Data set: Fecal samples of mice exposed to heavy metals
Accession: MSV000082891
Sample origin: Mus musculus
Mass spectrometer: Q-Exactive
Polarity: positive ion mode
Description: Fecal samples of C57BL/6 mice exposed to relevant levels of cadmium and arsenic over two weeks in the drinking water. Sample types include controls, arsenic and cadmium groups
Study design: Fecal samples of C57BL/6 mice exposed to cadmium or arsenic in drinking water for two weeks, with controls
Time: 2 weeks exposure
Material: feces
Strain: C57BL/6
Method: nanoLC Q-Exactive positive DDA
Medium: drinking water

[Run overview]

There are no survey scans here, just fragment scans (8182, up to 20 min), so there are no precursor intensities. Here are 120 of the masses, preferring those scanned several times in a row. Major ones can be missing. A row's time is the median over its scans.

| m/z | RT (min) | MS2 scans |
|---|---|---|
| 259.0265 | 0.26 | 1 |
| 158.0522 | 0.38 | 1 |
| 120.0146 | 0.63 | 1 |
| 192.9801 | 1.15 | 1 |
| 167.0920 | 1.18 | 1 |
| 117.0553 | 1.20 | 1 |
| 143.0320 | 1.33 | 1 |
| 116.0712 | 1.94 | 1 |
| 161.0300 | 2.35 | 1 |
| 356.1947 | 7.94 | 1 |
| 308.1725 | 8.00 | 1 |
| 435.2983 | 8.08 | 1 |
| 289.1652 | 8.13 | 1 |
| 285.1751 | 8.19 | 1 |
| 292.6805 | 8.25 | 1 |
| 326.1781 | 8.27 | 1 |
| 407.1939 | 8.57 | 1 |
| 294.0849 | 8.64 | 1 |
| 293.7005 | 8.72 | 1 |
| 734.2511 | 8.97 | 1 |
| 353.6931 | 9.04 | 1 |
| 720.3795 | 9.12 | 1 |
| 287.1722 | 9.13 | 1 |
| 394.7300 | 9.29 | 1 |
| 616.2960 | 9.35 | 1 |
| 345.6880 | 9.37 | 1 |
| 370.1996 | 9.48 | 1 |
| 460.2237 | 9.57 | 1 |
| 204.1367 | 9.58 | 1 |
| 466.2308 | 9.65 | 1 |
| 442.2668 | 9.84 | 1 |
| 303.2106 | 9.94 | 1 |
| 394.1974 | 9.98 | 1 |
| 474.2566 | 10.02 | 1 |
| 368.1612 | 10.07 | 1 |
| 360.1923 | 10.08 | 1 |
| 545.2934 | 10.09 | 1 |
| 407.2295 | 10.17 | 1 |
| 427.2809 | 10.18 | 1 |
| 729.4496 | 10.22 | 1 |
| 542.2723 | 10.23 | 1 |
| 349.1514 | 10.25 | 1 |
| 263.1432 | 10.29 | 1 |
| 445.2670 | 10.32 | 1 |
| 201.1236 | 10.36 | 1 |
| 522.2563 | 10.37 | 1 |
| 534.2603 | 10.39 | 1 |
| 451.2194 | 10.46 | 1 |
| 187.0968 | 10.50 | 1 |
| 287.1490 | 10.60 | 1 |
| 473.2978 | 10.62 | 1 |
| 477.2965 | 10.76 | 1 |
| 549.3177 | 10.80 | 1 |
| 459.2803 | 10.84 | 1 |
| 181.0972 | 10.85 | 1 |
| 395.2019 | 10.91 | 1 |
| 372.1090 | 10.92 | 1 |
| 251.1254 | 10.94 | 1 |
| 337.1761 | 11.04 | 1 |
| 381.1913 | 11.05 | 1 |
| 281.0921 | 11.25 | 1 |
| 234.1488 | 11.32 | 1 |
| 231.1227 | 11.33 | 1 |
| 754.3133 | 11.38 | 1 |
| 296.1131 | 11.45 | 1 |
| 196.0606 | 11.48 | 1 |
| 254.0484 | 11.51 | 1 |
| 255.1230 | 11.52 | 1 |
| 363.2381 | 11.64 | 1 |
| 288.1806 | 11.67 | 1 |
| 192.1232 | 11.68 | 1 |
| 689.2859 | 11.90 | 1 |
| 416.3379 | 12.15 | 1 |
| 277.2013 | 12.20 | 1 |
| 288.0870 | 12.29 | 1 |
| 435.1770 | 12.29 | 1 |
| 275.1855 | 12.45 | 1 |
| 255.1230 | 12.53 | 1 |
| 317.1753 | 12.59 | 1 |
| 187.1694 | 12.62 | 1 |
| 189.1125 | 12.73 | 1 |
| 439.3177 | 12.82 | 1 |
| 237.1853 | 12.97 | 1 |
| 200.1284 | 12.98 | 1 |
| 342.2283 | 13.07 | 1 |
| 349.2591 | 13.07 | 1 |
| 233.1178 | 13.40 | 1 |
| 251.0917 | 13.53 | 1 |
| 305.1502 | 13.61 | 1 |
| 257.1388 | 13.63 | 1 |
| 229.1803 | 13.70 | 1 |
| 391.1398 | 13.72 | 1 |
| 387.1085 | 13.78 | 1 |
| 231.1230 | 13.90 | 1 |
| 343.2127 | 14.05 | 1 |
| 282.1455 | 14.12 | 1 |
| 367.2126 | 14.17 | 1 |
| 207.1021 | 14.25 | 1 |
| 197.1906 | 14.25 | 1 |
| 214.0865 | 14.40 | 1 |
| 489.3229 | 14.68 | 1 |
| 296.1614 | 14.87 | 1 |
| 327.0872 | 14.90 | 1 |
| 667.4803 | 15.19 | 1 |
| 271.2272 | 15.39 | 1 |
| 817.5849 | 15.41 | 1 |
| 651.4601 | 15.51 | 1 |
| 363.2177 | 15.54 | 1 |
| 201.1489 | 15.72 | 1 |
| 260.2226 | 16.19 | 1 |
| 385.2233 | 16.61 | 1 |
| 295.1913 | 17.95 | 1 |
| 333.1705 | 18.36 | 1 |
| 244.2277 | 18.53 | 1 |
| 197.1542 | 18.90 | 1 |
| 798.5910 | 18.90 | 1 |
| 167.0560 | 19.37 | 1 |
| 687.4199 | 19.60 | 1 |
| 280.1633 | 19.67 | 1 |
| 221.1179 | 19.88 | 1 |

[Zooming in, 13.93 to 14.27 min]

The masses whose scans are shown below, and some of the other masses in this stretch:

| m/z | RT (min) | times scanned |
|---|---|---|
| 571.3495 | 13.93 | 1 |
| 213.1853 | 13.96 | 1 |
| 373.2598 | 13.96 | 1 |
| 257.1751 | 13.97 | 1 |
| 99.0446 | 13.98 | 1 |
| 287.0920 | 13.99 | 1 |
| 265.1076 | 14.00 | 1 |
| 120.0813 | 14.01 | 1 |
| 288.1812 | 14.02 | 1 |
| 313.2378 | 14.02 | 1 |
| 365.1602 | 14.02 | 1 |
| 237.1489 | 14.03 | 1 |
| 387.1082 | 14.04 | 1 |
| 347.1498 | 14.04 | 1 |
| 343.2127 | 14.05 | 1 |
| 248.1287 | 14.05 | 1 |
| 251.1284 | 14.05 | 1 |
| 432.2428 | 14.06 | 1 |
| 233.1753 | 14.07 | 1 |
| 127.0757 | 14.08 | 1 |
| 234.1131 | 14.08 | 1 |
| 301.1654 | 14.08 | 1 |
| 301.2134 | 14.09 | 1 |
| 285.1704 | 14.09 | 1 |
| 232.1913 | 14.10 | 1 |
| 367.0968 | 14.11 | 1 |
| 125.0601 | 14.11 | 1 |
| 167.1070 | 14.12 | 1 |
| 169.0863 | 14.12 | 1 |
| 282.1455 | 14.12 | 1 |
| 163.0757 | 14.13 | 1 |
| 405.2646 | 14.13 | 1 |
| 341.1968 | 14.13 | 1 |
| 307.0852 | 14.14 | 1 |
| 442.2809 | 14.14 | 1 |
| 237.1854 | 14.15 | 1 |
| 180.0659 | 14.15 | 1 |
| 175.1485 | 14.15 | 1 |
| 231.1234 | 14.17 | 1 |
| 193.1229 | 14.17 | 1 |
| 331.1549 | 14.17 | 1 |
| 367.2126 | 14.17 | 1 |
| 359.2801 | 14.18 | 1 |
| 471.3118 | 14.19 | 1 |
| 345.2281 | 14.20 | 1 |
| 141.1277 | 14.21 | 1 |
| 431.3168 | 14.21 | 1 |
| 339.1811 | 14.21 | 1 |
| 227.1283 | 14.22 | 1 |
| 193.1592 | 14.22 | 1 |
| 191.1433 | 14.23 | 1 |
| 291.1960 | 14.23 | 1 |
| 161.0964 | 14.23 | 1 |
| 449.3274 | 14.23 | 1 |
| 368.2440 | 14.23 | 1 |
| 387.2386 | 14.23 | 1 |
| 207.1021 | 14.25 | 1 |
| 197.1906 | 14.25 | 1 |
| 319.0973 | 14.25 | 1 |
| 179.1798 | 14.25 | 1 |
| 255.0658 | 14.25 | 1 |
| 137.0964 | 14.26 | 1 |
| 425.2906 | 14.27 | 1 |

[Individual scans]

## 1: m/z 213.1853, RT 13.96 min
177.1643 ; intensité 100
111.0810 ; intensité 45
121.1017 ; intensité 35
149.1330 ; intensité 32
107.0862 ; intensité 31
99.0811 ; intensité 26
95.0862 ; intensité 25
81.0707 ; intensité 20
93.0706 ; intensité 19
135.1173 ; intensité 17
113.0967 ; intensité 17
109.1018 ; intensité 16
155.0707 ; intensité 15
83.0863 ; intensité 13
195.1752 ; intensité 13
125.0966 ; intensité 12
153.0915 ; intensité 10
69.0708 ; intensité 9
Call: Fragment formulas: 177.1643 C13H21+, 149.1330 C11H17+, 111.0810 C7H11O+, 107.0862 C8H11+, 99.0811 C6H11O+, 95.0862 C7H11+. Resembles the [M+H]+ spectrum of 5-Dodecanolide (CCCCCCCC1CCCC(=O)O1, m/z 199.1693); the precursor differs by +CH2. Likely C13H24O2, observed as [M+H]+. Reads as one more CH2 (methylated form or homolog). Treat the relationship as a lead only.

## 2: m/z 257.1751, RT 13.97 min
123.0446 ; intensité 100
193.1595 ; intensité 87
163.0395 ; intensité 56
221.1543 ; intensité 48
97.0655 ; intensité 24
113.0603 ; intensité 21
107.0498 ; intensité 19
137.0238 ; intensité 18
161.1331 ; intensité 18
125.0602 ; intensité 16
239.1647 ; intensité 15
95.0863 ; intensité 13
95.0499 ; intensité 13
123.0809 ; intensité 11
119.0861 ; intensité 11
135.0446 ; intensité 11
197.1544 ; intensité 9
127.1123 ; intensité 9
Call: Assigned ions: 193.1595 C13H21O+, 123.0446 C7H7O2+. C14H25O4+; most likely C14H24O4 as [M+H]+. No structure assigned.

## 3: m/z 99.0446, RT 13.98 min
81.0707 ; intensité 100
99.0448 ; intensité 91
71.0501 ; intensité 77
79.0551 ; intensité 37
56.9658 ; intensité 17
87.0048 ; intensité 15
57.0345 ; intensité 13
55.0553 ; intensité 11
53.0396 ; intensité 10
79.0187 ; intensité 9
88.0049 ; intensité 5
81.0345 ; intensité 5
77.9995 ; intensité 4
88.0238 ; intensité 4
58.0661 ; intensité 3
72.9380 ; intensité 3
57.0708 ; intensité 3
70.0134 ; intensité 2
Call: Precursor loses CO to 71.0501, C2H2O to 57.0345, CO2 to 55.0553. Assigned ions: 71.0501 C4H7O+, 57.0345 C3H5O+, 55.0553 C4H7+, 53.0396 C4H5+. Tentative composition C5H7O2+.

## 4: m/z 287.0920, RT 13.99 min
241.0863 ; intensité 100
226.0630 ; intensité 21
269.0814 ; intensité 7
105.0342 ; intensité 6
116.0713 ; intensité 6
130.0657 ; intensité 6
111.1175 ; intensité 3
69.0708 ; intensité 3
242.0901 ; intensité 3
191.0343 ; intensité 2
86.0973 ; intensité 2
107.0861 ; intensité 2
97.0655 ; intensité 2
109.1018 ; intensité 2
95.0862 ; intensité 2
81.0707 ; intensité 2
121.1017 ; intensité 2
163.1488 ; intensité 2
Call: Peaks explained: 269.0814 C16H13O4+, 241.0863 C15H13O3+, 105.0342 C7H5O+. C16H15O5+; most likely C16H14O5 as [M+H]+. No structure assigned.

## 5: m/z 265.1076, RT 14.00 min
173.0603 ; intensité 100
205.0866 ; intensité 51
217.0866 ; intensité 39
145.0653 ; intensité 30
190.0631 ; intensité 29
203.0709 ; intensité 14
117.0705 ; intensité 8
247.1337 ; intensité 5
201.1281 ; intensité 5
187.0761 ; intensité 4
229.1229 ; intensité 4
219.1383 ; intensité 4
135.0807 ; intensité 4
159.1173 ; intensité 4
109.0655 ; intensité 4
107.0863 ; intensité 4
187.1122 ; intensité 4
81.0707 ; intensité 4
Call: The ion is C14H17O5+.

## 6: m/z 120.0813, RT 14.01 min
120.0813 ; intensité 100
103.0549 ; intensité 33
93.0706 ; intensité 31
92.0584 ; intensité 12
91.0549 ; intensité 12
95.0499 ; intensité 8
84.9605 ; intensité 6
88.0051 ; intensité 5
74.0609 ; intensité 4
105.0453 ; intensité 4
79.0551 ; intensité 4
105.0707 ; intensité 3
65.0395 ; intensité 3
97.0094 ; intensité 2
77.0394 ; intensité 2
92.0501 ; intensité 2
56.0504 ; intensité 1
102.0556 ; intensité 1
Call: Assigned product ions: 103.0549 C8H7+, 93.0706 C7H9+, 91.0549 C7H7+, 79.0551 C6H7+, 77.0394 C6H5+, 65.0395 C5H5+. The ion is C8H10N+.

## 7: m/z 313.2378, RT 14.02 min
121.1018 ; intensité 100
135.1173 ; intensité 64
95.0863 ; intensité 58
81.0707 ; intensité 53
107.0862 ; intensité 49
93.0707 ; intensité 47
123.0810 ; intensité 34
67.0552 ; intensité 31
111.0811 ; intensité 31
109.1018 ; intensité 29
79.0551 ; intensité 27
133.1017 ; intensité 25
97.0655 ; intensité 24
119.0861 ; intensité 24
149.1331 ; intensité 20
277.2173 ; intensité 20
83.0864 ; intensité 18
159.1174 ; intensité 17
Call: Assigned product ions: 135.1173 C10H15+, 121.1018 C9H13+, 107.0862 C8H11+, 95.0863 C7H11+, 93.0707 C7H9+, 81.0707 C6H9+. The ion is C18H33O4+.

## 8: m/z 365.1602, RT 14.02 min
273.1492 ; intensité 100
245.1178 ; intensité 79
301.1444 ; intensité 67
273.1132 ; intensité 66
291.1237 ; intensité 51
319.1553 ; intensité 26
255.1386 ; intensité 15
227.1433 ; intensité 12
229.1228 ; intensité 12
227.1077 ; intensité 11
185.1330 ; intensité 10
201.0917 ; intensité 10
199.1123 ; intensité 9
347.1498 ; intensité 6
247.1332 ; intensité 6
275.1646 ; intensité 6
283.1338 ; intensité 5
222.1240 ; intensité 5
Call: C19H25O7+; most likely C19H24O7 as [M+H]+. No structure assigned.

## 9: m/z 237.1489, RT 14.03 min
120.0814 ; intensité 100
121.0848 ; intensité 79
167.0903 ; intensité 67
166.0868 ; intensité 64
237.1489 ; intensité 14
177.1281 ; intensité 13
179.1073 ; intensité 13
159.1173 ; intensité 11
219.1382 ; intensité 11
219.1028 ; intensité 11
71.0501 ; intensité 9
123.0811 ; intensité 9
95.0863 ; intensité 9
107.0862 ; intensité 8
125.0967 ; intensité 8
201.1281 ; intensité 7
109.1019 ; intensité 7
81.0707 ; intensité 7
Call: Precursor loses H2O to 219.1382, C2H4O2 to 177.1281. Fragments with one fitting formula: 159.1173 C12H15+, 123.0811 C8H11O+, 107.0862 C8H11+, 95.0863 C7H11+, 71.0501 C4H7O+.

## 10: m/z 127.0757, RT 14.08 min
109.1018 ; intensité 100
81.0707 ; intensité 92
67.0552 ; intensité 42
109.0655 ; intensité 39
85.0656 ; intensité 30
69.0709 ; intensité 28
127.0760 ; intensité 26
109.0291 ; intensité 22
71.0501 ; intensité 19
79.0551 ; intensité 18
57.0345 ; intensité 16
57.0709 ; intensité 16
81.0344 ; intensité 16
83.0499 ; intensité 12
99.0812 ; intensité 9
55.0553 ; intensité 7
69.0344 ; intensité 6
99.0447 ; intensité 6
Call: Precursor loses H2O to 109.0655, C2H2O to 85.0656, CH2O2 to 81.0707, C2H4O2 to 67.0552. Peaks explained: 109.0655 C7H9O+, 85.0656 C5H9O+, 81.0707 C6H9+, 67.0552 C5H7+. C7H11O2+; most likely C7H10O2 as [M+H]+. No structure assigned.

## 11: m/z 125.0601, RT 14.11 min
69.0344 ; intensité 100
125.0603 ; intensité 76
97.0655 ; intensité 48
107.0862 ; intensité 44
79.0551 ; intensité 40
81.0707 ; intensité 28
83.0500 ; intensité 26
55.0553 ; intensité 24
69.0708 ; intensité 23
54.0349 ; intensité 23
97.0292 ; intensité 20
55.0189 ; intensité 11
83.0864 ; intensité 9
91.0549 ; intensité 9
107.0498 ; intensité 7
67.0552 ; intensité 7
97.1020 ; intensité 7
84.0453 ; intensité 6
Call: Precursor loses CO to 97.0655, C2H2O to 83.0500, CO2 to 81.0707, CH2O2 to 79.0551. Peaks explained: 97.0655 C6H9O+, 81.0707 C6H9+, 79.0551 C6H7+, 69.0344 C4H5O+. C7H9O2+; most likely C7H8O2 as [M+H]+. No structure assigned.

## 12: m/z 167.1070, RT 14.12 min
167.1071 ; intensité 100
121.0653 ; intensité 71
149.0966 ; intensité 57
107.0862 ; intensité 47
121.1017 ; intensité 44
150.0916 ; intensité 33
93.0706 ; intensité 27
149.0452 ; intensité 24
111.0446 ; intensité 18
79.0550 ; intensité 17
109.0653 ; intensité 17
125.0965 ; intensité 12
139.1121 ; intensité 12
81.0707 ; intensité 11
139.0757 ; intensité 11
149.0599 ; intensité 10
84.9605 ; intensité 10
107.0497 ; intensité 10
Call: Precursor loses H2O to 149.0966, CH2O2 to 121.1017, C2H6O to 121.0653, C2H4O2 to 107.0862. C10H15O2+; most likely C10H14O2 as [M+H]+. No structure assigned.

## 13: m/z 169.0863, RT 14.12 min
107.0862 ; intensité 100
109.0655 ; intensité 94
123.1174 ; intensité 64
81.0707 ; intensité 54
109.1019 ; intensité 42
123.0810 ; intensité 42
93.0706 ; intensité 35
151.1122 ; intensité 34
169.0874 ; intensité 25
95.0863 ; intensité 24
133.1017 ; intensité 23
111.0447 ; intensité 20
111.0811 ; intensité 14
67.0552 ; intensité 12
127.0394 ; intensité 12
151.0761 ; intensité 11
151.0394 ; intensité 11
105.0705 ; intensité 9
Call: Precursor loses C3H6 to 127.0394, CH2O2 to 123.0810, C2H4O2 to 109.0655, C2H2O3 to 95.0863. Fragments: 123.0810 C8H11O+, 109.0655 C7H9O+, 107.0862 C8H11+, 81.0707 C6H9+. C9H13O3+; most likely C9H12O3 as [M+H]+. No structure assigned.

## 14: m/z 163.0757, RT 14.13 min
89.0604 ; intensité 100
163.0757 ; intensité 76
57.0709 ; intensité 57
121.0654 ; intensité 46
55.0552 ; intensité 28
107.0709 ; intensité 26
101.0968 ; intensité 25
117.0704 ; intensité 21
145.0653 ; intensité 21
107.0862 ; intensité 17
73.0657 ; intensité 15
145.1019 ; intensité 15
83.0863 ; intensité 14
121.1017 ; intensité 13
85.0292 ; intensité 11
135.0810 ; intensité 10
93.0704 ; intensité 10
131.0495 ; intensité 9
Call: Precursor loses H2O to 145.0653, C2H2O to 121.0654, CH2O2 to 117.0704, C6H6 to 85.0292. Assigned product ions: 121.0654 C8H9O+, 117.0704 C9H9+, 55.0552 C4H7+. The ion is C10H11O2+.

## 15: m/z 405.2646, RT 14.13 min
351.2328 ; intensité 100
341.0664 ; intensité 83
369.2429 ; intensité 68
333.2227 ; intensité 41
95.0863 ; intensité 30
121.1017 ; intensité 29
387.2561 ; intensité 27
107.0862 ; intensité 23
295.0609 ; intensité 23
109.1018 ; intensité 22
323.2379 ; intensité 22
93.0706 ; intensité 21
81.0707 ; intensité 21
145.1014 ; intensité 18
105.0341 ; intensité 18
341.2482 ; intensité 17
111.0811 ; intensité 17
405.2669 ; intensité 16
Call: Precursor loses H2O to 387.2561, 3 H2O to 351.2328, CH2O2 + H2O to 341.2482. Assigned product ions: 369.2429 C24H33O3+, 351.2328 C24H31O2+, 333.2227 C24H29O+, 95.0863 C7H11+. C24H37O5+; most likely C24H36O5 as [M+H]+. No structure assigned. Class: Steroids and steroid derivatives.
Ranked candidates for C24H36O5 [M+H]+: 5% 6,7-diketolithocholic acid, CC(CCC(=O)O)C1CCC2C3C(=O)C(=O)C4CC(O)CCC4(C)C3CCC12C | 4% 3alpha-Hydroxy-1,7-dioxo-5beta-cholan-24-oic Acid, CC(CCC(=O)O)C1CCC2C3C(=O)CC4CC(O)CC(=O)C4(C)C3CCC12C | 4% 2beta,3beta-Dihydroxy-6-oxo-5alpha-chol-7-en-24-oic acid, CC(CCC(=O)O)C1CCC2C3=CC(=O)C4CC(O)C(O)CC4(C)C3CCC21C | 87% none of these

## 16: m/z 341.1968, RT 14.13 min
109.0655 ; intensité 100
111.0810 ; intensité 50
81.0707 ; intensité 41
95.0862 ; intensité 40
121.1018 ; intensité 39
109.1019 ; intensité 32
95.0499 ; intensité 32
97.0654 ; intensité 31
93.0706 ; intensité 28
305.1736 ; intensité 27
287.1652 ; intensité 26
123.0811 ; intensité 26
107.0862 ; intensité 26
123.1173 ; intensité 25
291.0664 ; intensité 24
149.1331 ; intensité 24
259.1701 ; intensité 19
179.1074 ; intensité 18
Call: Fragments: 111.0810 C7H11O+, 109.0655 C7H9O+, 95.0862 C7H11+, 81.0707 C6H9+. The ion is C18H29O6+.

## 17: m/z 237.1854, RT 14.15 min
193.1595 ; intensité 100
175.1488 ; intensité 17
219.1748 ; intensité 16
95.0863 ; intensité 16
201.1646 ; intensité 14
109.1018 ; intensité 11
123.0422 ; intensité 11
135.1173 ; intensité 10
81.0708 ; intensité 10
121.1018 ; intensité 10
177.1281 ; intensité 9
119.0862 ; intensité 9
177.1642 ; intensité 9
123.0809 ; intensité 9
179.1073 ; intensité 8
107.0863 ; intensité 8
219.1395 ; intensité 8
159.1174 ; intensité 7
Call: Fragments: 219.1748 C15H23O+, 201.1646 C15H21+, 193.1595 C13H21O+, 175.1488 C13H19+, 109.1018 C8H13+, 95.0863 C7H11+. The ion is C15H25O2+.

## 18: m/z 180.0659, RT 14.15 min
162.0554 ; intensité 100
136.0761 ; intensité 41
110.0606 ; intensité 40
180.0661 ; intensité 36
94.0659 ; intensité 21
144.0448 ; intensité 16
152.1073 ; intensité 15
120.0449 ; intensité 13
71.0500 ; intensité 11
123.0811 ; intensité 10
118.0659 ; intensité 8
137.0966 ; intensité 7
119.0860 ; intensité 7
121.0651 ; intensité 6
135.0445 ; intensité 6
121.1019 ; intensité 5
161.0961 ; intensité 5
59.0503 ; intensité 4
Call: Assigned product ions: 162.0554 C9H8NO2+, 144.0448 C9H6NO+, 136.0761 C8H10NO+, 120.0449 C7H6NO+, 110.0606 C6H8NO+, 94.0659 C6H8N+. C9H10NO3+; most likely C9H9NO3 as [M+H]+. No structure assigned.
Ranked candidates for C9H9NO3 [M+H]+: 16% 3-(2-Aminophenyl)-3-Oxopropanoic Acid, Nc1ccccc1C(=O)CC(=O)O | 84% none of these

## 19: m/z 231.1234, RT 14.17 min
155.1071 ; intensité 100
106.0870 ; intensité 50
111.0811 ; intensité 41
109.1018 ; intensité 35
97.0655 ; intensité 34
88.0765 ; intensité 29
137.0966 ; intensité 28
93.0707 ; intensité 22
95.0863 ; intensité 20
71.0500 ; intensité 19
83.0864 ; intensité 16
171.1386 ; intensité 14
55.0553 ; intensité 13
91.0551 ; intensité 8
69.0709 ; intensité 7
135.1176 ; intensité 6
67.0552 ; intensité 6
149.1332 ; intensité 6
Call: Assigned product ions: 155.1071 C9H15O2+, 111.0811 C7H11O+. Tentative composition C11H19O5+.

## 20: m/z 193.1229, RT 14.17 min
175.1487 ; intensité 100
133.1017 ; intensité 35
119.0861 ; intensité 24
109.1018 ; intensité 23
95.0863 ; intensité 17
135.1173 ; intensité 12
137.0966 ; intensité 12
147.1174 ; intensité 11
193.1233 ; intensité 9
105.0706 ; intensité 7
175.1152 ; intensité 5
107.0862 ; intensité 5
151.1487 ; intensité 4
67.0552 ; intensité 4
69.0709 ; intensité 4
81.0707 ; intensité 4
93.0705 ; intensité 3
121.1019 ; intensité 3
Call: Precursor loses CH2O2 to 147.1174, C2H4O2 to 133.1017. Peaks explained: 133.1017 C10H13+, 119.0861 C9H11+, 109.1018 C8H13+. The ion is C12H17O2+.

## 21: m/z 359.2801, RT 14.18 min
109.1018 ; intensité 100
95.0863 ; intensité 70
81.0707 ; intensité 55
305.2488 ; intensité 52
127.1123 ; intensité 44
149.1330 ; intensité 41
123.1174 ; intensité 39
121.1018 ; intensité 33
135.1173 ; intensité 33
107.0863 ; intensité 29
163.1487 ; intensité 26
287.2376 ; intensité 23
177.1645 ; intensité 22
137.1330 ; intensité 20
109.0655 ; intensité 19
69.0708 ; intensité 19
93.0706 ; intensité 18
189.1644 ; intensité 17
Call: Fragment formulas: 109.1018 C8H13+, 95.0863 C7H11+, 81.0707 C6H9+. C20H39O5+; most likely C20H38O5 as [M+H]+. No structure assigned. Class: Prenol lipids.

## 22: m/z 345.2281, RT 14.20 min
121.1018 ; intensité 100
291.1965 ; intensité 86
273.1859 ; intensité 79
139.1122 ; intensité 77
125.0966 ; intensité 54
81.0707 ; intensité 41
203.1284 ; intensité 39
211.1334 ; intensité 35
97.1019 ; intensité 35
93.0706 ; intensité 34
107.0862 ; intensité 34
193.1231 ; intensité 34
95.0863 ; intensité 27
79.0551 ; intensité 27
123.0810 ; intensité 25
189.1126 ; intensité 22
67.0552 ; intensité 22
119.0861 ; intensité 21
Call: Assigned ions: 291.1965 C18H27O3+, 273.1859 C18H25O2+, 121.1018 C9H13+. C18H33O6+; most likely C18H32O6 as [M+H]+. No structure assigned.
Ranked candidates for C18H32O6 [M+H]+: 13% delta14-9-PhytoF, CCC(O)C=CC(O)C1CC(O)C(CCCCCCCC(=O)O)O1 | 8% FA 18:2+4O, CCC(O)C1CC(O)C(C=CC(O)CCCCCCCC(=O)O)O1 | 6% delta10-13-PhytoF, CCC1OC(C(O)C=CC(O)CCCCCCCC(=O)O)CC1O | 4% delta14-10-PhytoF, CCC(O)C=CC1OC(C(O)CCCCCCCC(=O)O)CC1O | 69% none of these

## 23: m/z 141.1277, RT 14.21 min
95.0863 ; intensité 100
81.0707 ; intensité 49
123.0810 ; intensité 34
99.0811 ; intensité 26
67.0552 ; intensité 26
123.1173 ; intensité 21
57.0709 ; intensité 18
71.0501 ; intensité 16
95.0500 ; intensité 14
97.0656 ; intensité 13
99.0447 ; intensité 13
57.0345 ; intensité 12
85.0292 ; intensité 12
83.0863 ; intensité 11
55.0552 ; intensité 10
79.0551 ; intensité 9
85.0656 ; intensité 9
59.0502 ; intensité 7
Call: Peaks explained: 99.0811 C6H11O+, 95.0863 C7H11+, 81.0707 C6H9+. C9H17O+; most likely C9H16O as [M+H]+. No structure assigned.

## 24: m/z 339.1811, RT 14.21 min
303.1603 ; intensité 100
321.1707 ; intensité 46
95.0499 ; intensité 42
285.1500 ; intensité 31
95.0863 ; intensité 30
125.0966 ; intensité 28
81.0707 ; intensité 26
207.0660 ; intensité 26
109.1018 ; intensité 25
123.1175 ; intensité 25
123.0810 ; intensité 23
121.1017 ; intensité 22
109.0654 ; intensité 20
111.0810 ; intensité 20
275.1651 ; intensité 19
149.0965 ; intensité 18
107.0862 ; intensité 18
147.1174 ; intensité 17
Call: Peaks explained: 321.1707 C18H25O5+, 303.1603 C18H23O4+, 285.1500 C18H21O3+, 125.0966 C8H13O+, 95.0863 C7H11+, 95.0499 C6H7O+. The ion is C18H27O6+.

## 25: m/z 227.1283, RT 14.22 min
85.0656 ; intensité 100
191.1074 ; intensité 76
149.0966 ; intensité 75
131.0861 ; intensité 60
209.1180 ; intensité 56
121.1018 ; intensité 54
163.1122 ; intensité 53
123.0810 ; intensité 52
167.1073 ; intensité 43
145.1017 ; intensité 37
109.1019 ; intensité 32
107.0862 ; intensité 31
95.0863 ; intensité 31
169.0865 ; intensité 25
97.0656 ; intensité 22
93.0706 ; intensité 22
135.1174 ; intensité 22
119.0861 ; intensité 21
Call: Precursor loses H2O to 209.1180, 2 H2O to 191.1074, C2H4O2 to 167.1073, CH2O2 + H2O to 163.1122. Fragments: 191.1074 C12H15O2+, 149.0966 C10H13O+, 85.0656 C5H9O+. [M+H]+ of C12H18O4; probably 12-hydroxyjasmonic acid, O=C(O)CC1CCC(=O)C1CC=CCCO or a near isomer. Class: Fatty Acyls.
Ranked candidates for C12H18O4 [M+H]+: 42% 12-hydroxyjasmonic acid, O=C(O)CC1CCC(=O)C1CC=CCCO | 3% 5-[2-(5-acetyloxolan-2-yl)ethyl]oxolan-2-one, CC(=O)C1CCC(CCC2CCC(=O)O2)O1 | 55% none of these

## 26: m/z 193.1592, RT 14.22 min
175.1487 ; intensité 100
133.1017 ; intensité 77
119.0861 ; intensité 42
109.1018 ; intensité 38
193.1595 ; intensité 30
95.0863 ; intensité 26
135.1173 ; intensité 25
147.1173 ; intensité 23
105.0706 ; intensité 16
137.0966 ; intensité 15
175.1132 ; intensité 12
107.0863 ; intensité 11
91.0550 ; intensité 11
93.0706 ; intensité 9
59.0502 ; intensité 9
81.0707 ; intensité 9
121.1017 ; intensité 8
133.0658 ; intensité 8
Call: Fragment formulas: 175.1487 C13H19+, 133.1017 C10H13+, 119.0861 C9H11+, 109.1018 C8H13+. The ion is C13H21O+.

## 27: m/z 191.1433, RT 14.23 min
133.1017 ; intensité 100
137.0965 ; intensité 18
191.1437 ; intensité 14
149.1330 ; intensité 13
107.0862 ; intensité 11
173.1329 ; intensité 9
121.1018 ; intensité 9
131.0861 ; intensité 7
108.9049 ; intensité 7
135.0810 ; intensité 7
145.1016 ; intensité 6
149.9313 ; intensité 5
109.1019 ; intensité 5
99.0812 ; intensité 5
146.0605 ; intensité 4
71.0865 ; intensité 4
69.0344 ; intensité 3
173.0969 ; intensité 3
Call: The ion is C13H19O+.

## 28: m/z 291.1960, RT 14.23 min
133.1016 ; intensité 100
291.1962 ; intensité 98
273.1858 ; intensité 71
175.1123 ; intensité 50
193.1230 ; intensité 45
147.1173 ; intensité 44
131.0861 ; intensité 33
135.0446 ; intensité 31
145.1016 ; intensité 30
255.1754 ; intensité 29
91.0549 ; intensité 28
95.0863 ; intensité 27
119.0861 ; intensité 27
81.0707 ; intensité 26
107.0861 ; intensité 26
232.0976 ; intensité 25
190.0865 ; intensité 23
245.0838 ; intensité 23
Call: Assigned product ions: 273.1858 C18H25O2+, 133.1016 C10H13+. The ion is C18H27O3+.

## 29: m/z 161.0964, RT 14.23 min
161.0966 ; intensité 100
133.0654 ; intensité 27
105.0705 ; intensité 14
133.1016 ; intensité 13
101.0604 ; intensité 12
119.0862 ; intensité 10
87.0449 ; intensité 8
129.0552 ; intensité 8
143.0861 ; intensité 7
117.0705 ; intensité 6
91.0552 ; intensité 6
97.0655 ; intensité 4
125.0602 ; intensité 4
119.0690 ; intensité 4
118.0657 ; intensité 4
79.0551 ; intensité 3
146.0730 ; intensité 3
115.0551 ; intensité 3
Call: The ion is C11H13O+.

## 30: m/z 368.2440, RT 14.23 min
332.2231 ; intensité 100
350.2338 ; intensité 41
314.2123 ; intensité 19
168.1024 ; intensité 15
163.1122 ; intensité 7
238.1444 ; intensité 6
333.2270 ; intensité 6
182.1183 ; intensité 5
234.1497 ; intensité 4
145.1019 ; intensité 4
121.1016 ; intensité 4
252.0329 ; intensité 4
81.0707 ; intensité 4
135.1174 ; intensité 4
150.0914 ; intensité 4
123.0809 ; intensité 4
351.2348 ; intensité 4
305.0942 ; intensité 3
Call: Assigned product ions: 350.2338 C20H32NO4+, 332.2231 C20H30NO3+, 314.2123 C20H28NO2+, 168.1024 C9H14NO2+. Precursor ion composition C20H34NO5+; no structure assigned.

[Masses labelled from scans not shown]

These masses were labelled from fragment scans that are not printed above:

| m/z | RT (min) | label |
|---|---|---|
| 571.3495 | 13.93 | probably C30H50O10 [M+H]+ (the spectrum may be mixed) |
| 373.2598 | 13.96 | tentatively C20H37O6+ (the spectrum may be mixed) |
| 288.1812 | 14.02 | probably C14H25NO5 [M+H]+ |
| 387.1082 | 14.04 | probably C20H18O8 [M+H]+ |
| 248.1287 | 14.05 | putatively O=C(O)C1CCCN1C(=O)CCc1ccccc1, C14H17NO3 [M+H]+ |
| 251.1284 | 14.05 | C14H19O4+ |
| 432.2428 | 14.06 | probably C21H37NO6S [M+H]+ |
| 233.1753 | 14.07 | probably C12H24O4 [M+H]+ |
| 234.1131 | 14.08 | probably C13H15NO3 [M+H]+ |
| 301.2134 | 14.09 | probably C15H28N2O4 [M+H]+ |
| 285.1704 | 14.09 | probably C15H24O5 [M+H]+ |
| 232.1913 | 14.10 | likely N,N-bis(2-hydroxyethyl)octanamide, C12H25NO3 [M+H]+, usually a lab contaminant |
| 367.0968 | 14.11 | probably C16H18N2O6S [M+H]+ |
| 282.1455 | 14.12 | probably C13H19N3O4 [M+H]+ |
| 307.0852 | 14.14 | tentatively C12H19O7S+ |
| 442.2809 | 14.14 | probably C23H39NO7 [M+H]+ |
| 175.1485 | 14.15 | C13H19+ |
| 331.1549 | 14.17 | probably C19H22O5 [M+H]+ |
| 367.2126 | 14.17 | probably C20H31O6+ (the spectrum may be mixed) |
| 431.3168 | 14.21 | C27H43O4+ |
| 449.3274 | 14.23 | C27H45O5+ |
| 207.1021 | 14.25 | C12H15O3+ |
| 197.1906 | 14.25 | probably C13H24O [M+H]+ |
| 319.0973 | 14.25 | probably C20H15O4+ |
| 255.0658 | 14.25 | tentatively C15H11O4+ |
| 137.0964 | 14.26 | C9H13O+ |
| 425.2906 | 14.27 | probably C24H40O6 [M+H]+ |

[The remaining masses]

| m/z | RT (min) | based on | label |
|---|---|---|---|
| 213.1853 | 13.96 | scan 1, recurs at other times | probably C13H24O2 [M+H]+ (perhaps background, or a peak's tail) |
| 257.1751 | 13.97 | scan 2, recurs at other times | probably C14H24O4 [M+H]+ (perhaps background, or a peak's tail) |
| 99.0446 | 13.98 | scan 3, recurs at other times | tentatively C5H7O2+ (perhaps background, or a peak's tail) |
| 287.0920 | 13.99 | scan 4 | probably C16H14O5 [M+H]+ |
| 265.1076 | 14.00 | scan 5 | C14H17O5+ |
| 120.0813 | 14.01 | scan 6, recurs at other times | C8H10N+ (perhaps background, or a peak's tail) |
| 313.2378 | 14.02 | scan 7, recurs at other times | C18H33O4+ (perhaps background, or a peak's tail) |
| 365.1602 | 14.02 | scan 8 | probably C19H24O7 [M+H]+ |
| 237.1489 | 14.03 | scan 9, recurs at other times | no label (perhaps background, or a peak's tail) |
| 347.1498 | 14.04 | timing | probably [M+H-H2O]+ of the molecule that gives 365.1602 (C19H24O7) |
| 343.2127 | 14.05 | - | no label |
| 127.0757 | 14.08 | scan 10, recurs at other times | probably C7H10O2 [M+H]+ (perhaps background, or a peak's tail) |
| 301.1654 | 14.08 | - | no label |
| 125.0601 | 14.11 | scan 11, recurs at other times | probably C7H8O2 [M+H]+ (perhaps background, or a peak's tail) |
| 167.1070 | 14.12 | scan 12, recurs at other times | probably C10H14O2 [M+H]+ (perhaps background, or a peak's tail) |
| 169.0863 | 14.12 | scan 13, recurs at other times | probably C9H12O3 [M+H]+ (perhaps background, or a peak's tail) |
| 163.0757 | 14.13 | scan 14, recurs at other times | probably C10H11O2+ (perhaps background, or a peak's tail) |
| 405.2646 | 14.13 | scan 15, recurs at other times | probably C24H36O5 [M+H]+ (perhaps background, or a peak's tail) |
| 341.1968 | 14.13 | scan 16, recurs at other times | C18H29O6+ (perhaps background, or a peak's tail) |
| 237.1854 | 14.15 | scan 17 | C15H25O2+ |
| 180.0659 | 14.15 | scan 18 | probably C9H9NO3 [M+H]+ |
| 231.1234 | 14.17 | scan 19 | tentatively C11H19O5+ |
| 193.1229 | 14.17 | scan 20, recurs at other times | C12H17O2+ (perhaps background, or a peak's tail) |
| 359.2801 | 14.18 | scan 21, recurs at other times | probably C20H38O5 [M+H]+ (perhaps background, or a peak's tail) |
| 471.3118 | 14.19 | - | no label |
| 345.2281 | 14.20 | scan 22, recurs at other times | probably C18H32O6 [M+H]+ (perhaps background, or a peak's tail) |
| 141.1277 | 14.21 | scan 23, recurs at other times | probably C9H16O [M+H]+ (perhaps background, or a peak's tail) |
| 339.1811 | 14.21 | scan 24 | C18H27O6+ |
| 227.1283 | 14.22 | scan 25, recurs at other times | likely 12-hydroxyjasmonic acid or an isomer, C12H18O4 [M+H]+ (perhaps background, or a peak's tail) |
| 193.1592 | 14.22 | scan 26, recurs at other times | C13H21O+ (perhaps background, or a peak's tail) |
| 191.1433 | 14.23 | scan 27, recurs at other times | C13H19O+ (perhaps background, or a peak's tail) |
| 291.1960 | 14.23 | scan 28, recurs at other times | C18H27O3+ (perhaps background, or a peak's tail) |
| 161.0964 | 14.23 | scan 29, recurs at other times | C11H13O+ (perhaps background, or a peak's tail) |
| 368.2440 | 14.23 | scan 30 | C20H34NO5+ |
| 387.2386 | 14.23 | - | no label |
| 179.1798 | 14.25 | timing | probably [M+H-H2O]+ of the molecule that gives 197.1906 (C13H24O) |

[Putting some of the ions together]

- At 14.02 min, 2 masses probably come from one molecule, C19H24O7: 365.1602 [M+H]+ and 347.1498 [M+H-H2O]+.
- At 14.25 min, 2 masses probably come from one molecule, C13H24O: 197.1906 [M+H]+ and 179.1798 [M+H-H2O]+.